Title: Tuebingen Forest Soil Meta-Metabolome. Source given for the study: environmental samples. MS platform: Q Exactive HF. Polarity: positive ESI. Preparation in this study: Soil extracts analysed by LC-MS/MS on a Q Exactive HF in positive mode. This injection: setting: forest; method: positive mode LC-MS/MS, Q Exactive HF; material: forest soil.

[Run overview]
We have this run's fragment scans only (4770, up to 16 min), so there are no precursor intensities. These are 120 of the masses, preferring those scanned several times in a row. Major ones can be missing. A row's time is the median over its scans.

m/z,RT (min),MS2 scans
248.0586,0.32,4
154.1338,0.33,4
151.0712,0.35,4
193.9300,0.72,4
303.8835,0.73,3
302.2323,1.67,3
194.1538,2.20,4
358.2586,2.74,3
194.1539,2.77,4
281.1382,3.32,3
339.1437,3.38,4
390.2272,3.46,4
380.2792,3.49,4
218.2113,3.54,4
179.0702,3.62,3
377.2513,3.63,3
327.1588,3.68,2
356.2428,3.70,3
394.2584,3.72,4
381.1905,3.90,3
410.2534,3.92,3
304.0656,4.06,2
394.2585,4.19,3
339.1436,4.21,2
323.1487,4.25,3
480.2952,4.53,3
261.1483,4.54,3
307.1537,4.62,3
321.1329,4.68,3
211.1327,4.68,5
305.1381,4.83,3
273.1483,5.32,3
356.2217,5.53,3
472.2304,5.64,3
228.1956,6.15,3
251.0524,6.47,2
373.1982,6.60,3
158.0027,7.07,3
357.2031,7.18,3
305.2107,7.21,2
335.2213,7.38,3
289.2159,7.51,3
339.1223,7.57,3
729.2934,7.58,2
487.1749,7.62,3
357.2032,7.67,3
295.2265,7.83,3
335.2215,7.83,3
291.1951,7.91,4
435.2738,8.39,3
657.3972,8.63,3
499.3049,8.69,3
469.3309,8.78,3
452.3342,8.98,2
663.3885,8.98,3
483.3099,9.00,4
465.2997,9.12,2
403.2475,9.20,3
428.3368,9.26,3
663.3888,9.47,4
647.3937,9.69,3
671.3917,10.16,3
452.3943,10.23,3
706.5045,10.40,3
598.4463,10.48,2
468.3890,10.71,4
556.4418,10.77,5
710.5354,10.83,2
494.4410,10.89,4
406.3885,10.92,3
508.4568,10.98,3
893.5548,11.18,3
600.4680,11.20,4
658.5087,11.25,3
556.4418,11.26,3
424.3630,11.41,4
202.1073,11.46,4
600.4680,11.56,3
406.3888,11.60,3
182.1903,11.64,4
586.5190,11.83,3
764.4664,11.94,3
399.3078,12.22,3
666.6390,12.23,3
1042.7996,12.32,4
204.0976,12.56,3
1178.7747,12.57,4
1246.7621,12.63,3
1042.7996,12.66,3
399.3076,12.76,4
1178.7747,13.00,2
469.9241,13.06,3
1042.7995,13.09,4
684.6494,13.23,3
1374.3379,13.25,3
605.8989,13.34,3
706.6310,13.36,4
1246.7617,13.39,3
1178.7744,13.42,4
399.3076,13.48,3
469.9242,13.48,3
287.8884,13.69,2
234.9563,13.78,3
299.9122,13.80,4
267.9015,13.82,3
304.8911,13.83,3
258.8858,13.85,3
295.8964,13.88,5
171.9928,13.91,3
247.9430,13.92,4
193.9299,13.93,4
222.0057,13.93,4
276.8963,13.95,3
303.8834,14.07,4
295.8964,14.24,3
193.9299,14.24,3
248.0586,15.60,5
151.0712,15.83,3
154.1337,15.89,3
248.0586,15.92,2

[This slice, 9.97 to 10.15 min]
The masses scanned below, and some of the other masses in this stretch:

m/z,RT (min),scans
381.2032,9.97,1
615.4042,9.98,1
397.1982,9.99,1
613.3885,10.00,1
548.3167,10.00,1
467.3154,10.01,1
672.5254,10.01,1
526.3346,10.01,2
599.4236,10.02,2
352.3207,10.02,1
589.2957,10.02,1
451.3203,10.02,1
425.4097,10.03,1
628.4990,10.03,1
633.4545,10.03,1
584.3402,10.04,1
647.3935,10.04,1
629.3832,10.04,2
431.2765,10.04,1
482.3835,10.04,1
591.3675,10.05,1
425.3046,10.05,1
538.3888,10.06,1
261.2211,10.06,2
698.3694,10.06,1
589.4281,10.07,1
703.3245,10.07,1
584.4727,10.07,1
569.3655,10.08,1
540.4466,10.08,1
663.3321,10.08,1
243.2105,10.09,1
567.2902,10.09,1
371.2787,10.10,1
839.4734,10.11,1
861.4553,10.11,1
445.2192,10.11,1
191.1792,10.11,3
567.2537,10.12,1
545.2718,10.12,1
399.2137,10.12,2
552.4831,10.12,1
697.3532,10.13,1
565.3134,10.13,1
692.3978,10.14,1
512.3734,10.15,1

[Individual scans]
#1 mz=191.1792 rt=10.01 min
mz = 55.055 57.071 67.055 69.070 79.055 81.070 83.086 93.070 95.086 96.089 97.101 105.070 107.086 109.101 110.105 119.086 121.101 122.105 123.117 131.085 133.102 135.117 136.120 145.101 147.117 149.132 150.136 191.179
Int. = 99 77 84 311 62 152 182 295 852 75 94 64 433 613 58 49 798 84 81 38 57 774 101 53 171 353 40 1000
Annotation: Ion formula C14H23+; adduct and structure open.
Peak formulas, by exact mass:
- 55.055 C4H7+
- 57.071 C4H9+
- 67.055 C5H7+
- 69.070 C5H9+
- 79.055 C6H7+
- 81.070 C6H9+
- 83.086 C6H11+
- 93.070 C7H9+
- 95.086 C7H11+
- 97.101 C7H13+
- 105.070 C8H9+
- 107.086 C8H11+
- 109.101 C8H13+
- 119.086 C9H11+
- 123.117 C9H15+
- 149.132 C11H17+
- 191.179 C14H23+ (precursor)

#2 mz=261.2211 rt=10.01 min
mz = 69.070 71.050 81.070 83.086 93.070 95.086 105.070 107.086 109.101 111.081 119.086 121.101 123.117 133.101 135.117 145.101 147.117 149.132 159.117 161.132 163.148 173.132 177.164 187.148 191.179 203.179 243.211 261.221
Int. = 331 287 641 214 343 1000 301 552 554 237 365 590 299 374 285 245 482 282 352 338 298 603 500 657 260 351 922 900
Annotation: Ion formula C18H29O+; adduct and structure open.
Peak formulas, by exact mass:
- 69.070 C5H9+
- 71.050 C4H7O+
- 81.070 C6H9+
- 83.086 C6H11+
- 93.070 C7H9+
- 95.086 C7H11+
- 105.070 C8H9+
- 107.086 C8H11+
- 109.101 C8H13+
- 111.081 C7H11O+
- 119.086 C9H11+
- 123.117 C9H15+
- 149.132 C11H17+
- 161.132 C12H17+
- 163.148 C12H19+
- 177.164 C13H21+
- 187.148 C14H19+
- 191.179 C14H23+
- 203.179 C15H23+
- 243.211 C18H27+
- 261.221 C18H29O+ (precursor)

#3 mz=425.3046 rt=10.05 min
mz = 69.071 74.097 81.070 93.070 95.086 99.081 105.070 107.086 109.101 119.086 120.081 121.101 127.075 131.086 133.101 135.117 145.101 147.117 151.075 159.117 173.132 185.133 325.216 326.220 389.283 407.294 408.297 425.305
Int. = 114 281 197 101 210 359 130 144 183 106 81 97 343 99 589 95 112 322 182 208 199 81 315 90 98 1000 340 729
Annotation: Ion formula C28H41O3+; adduct and structure open.
Peak formulas, by exact mass:
- 69.071 C5H9+
- 81.070 C6H9+
- 93.070 C7H9+
- 95.086 C7H11+
- 99.081 C6H11O+
- 105.070 C8H9+
- 107.086 C8H11+
- 109.101 C8H13+
- 119.086 C9H11+
- 127.075 C7H11O2+
- 151.075 C9H11O2+
- 185.133 C14H17+
- 325.216 C22H29O2+
- 407.294 C28H39O2+
- 425.305 C28H41O3+ (precursor)

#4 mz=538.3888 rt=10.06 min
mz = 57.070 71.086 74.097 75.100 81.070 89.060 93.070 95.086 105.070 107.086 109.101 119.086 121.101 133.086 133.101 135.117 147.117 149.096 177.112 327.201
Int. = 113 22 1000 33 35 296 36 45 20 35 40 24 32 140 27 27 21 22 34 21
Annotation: Ion formula C34H52NO4+; adduct and structure open.
Peak formulas, by exact mass:
- 57.070 C4H9+
- 95.086 C7H11+

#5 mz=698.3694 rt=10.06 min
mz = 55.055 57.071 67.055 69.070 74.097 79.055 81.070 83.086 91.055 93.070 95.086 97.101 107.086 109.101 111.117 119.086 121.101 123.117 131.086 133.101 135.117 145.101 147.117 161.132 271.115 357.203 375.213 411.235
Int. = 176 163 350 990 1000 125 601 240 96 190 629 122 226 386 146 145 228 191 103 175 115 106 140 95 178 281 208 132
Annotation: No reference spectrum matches. No formula scored well. Fragments with one fitting formula: 161.132 C12H17+, 123.117 C9H15+, 119.086 C9H11+, 111.117 C8H15+, 109.101 C8H13+, 107.086 C8H11+, 97.101 C7H13+, 95.086 C7H11+, 93.070 C7H9+, 91.055 C7H7+, 83.086 C6H11+, 81.070 C6H9+.

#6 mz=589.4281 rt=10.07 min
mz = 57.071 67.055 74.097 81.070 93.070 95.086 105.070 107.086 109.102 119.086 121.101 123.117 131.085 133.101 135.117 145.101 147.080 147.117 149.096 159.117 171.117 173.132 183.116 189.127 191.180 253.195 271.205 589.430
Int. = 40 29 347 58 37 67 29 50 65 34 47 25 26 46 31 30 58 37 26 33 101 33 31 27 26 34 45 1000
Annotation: Ion formula C30H62NaO9+; adduct and structure open. Likely class: Organooxygen compounds. Another ion of the same compound would help confirm this.
Peak formulas, by exact mass:
- 57.071 C4H9+
- 67.055 C5H7+
- 81.070 C6H9+
- 93.070 C7H9+
- 95.086 C7H11+
- 105.070 C8H9+
- 107.086 C8H11+
- 109.102 C8H13+
- 119.086 C9H11+
- 123.117 C9H15+
- 147.080 C10H11O+
- 183.116 C14H15+
- 189.127 C13H17O+
- 191.180 C14H23+
- 253.195 C19H25+
- 271.205 C19H27O+
- 589.430 C30H62NaO9+ (precursor)

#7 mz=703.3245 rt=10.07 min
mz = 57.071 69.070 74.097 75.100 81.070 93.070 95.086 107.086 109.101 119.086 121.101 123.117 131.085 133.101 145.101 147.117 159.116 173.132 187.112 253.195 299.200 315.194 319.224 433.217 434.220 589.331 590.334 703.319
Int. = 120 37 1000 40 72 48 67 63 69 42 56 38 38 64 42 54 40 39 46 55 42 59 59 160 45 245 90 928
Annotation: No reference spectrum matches. No formula scored well. Fragments with one fitting formula: 109.101 C8H13+, 107.086 C8H11+, 95.086 C7H11+.

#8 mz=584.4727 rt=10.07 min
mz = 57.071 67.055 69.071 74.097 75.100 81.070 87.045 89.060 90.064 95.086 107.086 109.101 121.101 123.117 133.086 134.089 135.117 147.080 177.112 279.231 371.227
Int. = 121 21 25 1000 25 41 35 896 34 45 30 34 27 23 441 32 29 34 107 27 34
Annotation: Ion formula C30H66NO9+; adduct and structure open. Likely class: Organooxygen compounds.
Peak formulas, by exact mass:
- 57.071 C4H9+
- 81.070 C6H9+
- 89.060 C4H9O2+
- 95.086 C7H11+
- 177.112 C8H17O4+

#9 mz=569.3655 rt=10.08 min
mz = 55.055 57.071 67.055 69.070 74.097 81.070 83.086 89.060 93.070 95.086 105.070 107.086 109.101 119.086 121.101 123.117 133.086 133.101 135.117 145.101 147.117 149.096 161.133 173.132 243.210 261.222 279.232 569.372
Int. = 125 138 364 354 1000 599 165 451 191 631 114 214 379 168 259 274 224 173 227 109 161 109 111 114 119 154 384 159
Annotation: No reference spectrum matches. No formula scored well. Fragments with one fitting formula: 161.133 C12H17+, 123.117 C9H15+, 119.086 C9H11+, 109.101 C8H13+, 107.086 C8H11+, 105.070 C8H9+, 95.086 C7H11+, 93.070 C7H9+, 89.060 C4H9O2+, 81.070 C6H9+. Often a marker: 89.060 (polyethylene glycol unit); isomers are possible.

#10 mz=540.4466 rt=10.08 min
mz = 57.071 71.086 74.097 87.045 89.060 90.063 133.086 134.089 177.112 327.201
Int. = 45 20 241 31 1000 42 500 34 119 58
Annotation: Ion formula C28H62NO8+; adduct and structure open. Likely class: Organooxygen compounds.
Peak formulas, by exact mass:
- 57.071 C4H9+
- 327.201 C14H31O8+

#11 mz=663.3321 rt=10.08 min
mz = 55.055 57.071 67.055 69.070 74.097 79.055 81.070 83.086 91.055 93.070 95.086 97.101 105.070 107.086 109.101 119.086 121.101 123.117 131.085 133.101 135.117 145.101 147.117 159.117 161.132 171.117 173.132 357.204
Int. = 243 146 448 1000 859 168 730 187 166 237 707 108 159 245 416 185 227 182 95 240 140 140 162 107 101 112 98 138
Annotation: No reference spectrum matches. No formula scored well. Fragments with one fitting formula: 161.132 C12H17+, 123.117 C9H15+, 119.086 C9H11+, 109.101 C8H13+, 107.086 C8H11+, 105.070 C8H9+, 97.101 C7H13+, 95.086 C7H11+, 93.070 C7H9+, 91.055 C7H7+, 83.086 C6H11+, 81.070 C6H9+. Often a marker: 91.055 (benzyl or tropylium); isomers are possible.

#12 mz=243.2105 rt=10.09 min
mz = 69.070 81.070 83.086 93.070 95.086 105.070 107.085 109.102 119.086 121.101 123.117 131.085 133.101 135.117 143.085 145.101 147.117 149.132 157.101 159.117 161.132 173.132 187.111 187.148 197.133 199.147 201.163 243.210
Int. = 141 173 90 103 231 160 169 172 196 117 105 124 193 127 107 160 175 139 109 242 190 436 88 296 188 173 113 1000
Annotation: Ion formula C18H27+; adduct and structure open.
Possible structures (probability):
- CC(=CCO)C1=CC2=C(CCCC1)CCCC2(C)C as [M+H-H2O]+: 0.06
- CC1=CCC2(O)C(C)(C)C3CC1C2(C)CC3=C(C)C as [M+H-H2O]+: 0.04
- C=C1C=C2CCC3CCCC2(C3C)C2C1C2(C)C as [M+H]+: 0.03
- something else: 0.87
Peak formulas, by exact mass:
- 69.070 C5H9+
- 81.070 C6H9+
- 83.086 C6H11+
- 93.070 C7H9+
- 95.086 C7H11+
- 105.070 C8H9+
- 107.085 C8H11+
- 109.102 C8H13+
- 119.086 C9H11+
- 123.117 C9H15+
- 143.085 C11H11+
- 149.132 C11H17+
- 157.101 C12H13+
- 161.132 C12H17+
- 187.148 C14H19+
- 199.147 C15H19+
- 201.163 C15H21+
- 243.210 C18H27+ (precursor)

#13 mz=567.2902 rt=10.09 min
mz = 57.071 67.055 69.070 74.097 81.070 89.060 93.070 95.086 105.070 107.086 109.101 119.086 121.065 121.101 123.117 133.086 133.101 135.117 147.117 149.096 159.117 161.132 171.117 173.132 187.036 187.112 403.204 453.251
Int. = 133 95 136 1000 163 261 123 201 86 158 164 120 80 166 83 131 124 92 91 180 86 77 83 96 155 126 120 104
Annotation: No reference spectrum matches. No formula scored well. Fragments with one fitting formula: 161.132 C12H17+, 123.117 C9H15+, 121.065 C8H9O+, 119.086 C9H11+, 109.101 C8H13+, 107.086 C8H11+, 105.070 C8H9+, 95.086 C7H11+, 93.070 C7H9+, 89.060 C4H9O2+, 81.070 C6H9+. Often a marker: 89.060 (polyethylene glycol unit); isomers are possible.

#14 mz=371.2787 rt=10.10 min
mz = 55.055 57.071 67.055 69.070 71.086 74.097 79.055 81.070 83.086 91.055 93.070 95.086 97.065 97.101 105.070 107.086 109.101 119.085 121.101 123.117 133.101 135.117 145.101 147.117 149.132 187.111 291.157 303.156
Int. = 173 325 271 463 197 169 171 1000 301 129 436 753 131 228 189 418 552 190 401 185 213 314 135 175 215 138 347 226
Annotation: Tentative composition C21H39O5+.
Peak formulas, by exact mass:
- 55.055 C4H7+
- 57.071 C4H9+
- 67.055 C5H7+
- 69.070 C5H9+
- 71.086 C5H11+
- 79.055 C6H7+
- 81.070 C6H9+
- 83.086 C6H11+
- 91.055 C7H7+
- 93.070 C7H9+
- 95.086 C7H11+
- 97.065 C6H9O+
- 97.101 C7H13+
- 105.070 C8H9+
- 107.086 C8H11+
- 109.101 C8H13+
- 119.085 C9H11+
- 123.117 C9H15+
- 149.132 C11H17+
- 187.111 C13H15O+

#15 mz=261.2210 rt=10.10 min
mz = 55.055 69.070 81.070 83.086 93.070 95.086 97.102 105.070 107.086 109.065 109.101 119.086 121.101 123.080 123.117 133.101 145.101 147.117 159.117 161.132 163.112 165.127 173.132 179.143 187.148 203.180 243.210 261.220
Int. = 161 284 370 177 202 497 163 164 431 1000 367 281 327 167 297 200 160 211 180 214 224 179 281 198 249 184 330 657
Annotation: Ion formula C18H29O+; adduct and structure open.
Peak formulas, by exact mass:
- 55.055 C4H7+
- 69.070 C5H9+
- 81.070 C6H9+
- 83.086 C6H11+
- 93.070 C7H9+
- 95.086 C7H11+
- 97.102 C7H13+
- 105.070 C8H9+
- 107.086 C8H11+
- 109.065 C7H9O+
- 109.101 C8H13+
- 119.086 C9H11+
- 123.080 C8H11O+
- 123.117 C9H15+
- 161.132 C12H17+
- 163.112 C11H15O+
- 165.127 C11H17O+
- 179.143 C12H19O+
- 187.148 C14H19+
- 203.180 C15H23+
- 243.210 C18H27+
- 261.220 C18H29O+ (precursor)

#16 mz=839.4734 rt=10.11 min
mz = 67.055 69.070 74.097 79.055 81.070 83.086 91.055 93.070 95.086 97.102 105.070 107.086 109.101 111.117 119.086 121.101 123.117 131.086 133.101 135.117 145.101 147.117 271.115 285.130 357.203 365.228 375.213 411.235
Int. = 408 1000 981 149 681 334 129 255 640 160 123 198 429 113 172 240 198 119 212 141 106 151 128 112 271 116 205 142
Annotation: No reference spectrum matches. No formula scored well. Fragments with one fitting formula: 123.117 C9H15+, 119.086 C9H11+, 111.117 C8H15+, 109.101 C8H13+, 107.086 C8H11+, 105.070 C8H9+, 97.102 C7H13+, 95.086 C7H11+, 93.070 C7H9+, 91.055 C7H7+, 83.086 C6H11+, 81.070 C6H9+, 79.055 C6H7+.

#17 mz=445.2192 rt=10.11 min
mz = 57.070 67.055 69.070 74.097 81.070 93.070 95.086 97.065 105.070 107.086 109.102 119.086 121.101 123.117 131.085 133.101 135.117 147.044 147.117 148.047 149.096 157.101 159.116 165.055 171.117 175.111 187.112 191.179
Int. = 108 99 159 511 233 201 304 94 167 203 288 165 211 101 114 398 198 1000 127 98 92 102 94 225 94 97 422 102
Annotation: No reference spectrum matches. No formula scored well. Fragments with one fitting formula: 157.101 C12H13+, 123.117 C9H15+, 119.086 C9H11+, 109.102 C8H13+, 107.086 C8H11+, 105.070 C8H9+, 97.065 C6H9O+, 95.086 C7H11+, 93.070 C7H9+, 81.070 C6H9+, 67.055 C5H7+, 57.070 C4H9+.

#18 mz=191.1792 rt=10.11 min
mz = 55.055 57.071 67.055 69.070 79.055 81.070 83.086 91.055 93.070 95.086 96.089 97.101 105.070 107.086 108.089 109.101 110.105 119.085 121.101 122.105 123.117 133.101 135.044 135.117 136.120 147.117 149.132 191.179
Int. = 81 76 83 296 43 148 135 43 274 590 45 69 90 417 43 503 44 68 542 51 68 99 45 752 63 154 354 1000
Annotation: Ion formula C14H23+; adduct and structure open.
Peak formulas, by exact mass:
- 55.055 C4H7+
- 57.071 C4H9+
- 67.055 C5H7+
- 69.070 C5H9+
- 79.055 C6H7+
- 81.070 C6H9+
- 83.086 C6H11+
- 91.055 C7H7+
- 93.070 C7H9+
- 95.086 C7H11+
- 97.101 C7H13+
- 105.070 C8H9+
- 107.086 C8H11+
- 109.101 C8H13+
- 119.085 C9H11+
- 123.117 C9H15+
- 149.132 C11H17+
- 191.179 C14H23+ (precursor)

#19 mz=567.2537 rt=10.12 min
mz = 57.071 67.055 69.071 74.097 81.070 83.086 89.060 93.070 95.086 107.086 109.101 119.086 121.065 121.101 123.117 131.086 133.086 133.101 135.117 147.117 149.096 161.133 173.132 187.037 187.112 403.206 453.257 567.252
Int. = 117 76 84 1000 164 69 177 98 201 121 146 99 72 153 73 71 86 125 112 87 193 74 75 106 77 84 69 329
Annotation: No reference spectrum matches. No formula scored well. Fragments with one fitting formula: 161.133 C12H17+, 123.117 C9H15+, 121.065 C8H9O+, 119.086 C9H11+, 109.101 C8H13+, 107.086 C8H11+, 95.086 C7H11+, 93.070 C7H9+, 89.060 C4H9O2+, 83.086 C6H11+, 81.070 C6H9+. Often a marker: 89.060 (polyethylene glycol unit); isomers are possible.

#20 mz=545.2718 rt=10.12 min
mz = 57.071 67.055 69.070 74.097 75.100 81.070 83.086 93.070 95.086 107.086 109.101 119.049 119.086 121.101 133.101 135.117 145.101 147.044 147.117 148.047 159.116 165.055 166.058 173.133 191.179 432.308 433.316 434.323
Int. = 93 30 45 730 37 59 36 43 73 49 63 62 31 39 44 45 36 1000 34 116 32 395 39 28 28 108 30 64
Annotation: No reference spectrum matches. No formula scored well. Fragments with one fitting formula: 109.101 C8H13+, 95.086 C7H11+.

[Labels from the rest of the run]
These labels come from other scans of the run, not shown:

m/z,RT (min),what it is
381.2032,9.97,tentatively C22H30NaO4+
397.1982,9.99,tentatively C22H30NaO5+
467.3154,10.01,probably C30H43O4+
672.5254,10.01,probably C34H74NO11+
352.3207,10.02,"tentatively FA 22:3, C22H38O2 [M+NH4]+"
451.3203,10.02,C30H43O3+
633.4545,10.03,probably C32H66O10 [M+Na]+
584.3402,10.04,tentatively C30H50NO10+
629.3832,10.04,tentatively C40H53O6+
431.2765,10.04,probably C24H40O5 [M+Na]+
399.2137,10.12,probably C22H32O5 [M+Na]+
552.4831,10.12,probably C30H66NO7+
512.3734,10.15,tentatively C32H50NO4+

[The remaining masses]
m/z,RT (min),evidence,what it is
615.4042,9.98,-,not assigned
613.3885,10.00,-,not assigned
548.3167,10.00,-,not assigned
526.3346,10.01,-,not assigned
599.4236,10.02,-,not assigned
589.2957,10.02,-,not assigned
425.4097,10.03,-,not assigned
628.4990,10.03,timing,probably [M+NH4]+ of the molecule that gives 633.4545 (C32H66O10)
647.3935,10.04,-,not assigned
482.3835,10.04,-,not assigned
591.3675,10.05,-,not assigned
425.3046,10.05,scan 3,C28H41O3+
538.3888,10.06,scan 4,C34H52NO4+
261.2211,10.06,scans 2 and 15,C18H29O+
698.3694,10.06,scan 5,not assigned
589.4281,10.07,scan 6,probably C30H62NaO9+
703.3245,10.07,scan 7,not assigned
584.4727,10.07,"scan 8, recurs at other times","C30H66NO9+ (perhaps background, or a peak's tail)"
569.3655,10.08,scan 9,not assigned
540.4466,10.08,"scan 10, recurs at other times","C28H62NO8+ (perhaps background, or a peak's tail)"
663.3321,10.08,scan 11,not assigned
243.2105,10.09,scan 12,C18H27+
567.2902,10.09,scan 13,not assigned
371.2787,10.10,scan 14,tentatively C21H39O5+
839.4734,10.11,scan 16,not assigned
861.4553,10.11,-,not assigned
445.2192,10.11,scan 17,not assigned
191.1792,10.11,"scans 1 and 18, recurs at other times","C14H23+ (perhaps background, or a peak's tail)"
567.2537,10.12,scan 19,not assigned
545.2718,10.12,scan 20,not assigned
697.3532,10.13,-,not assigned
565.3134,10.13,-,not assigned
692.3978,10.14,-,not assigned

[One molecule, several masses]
- At 10.03 min, 2 masses probably come from one molecule, C32H66O10: 633.4545 [M+Na]+ and 628.4990 [M+NH4]+.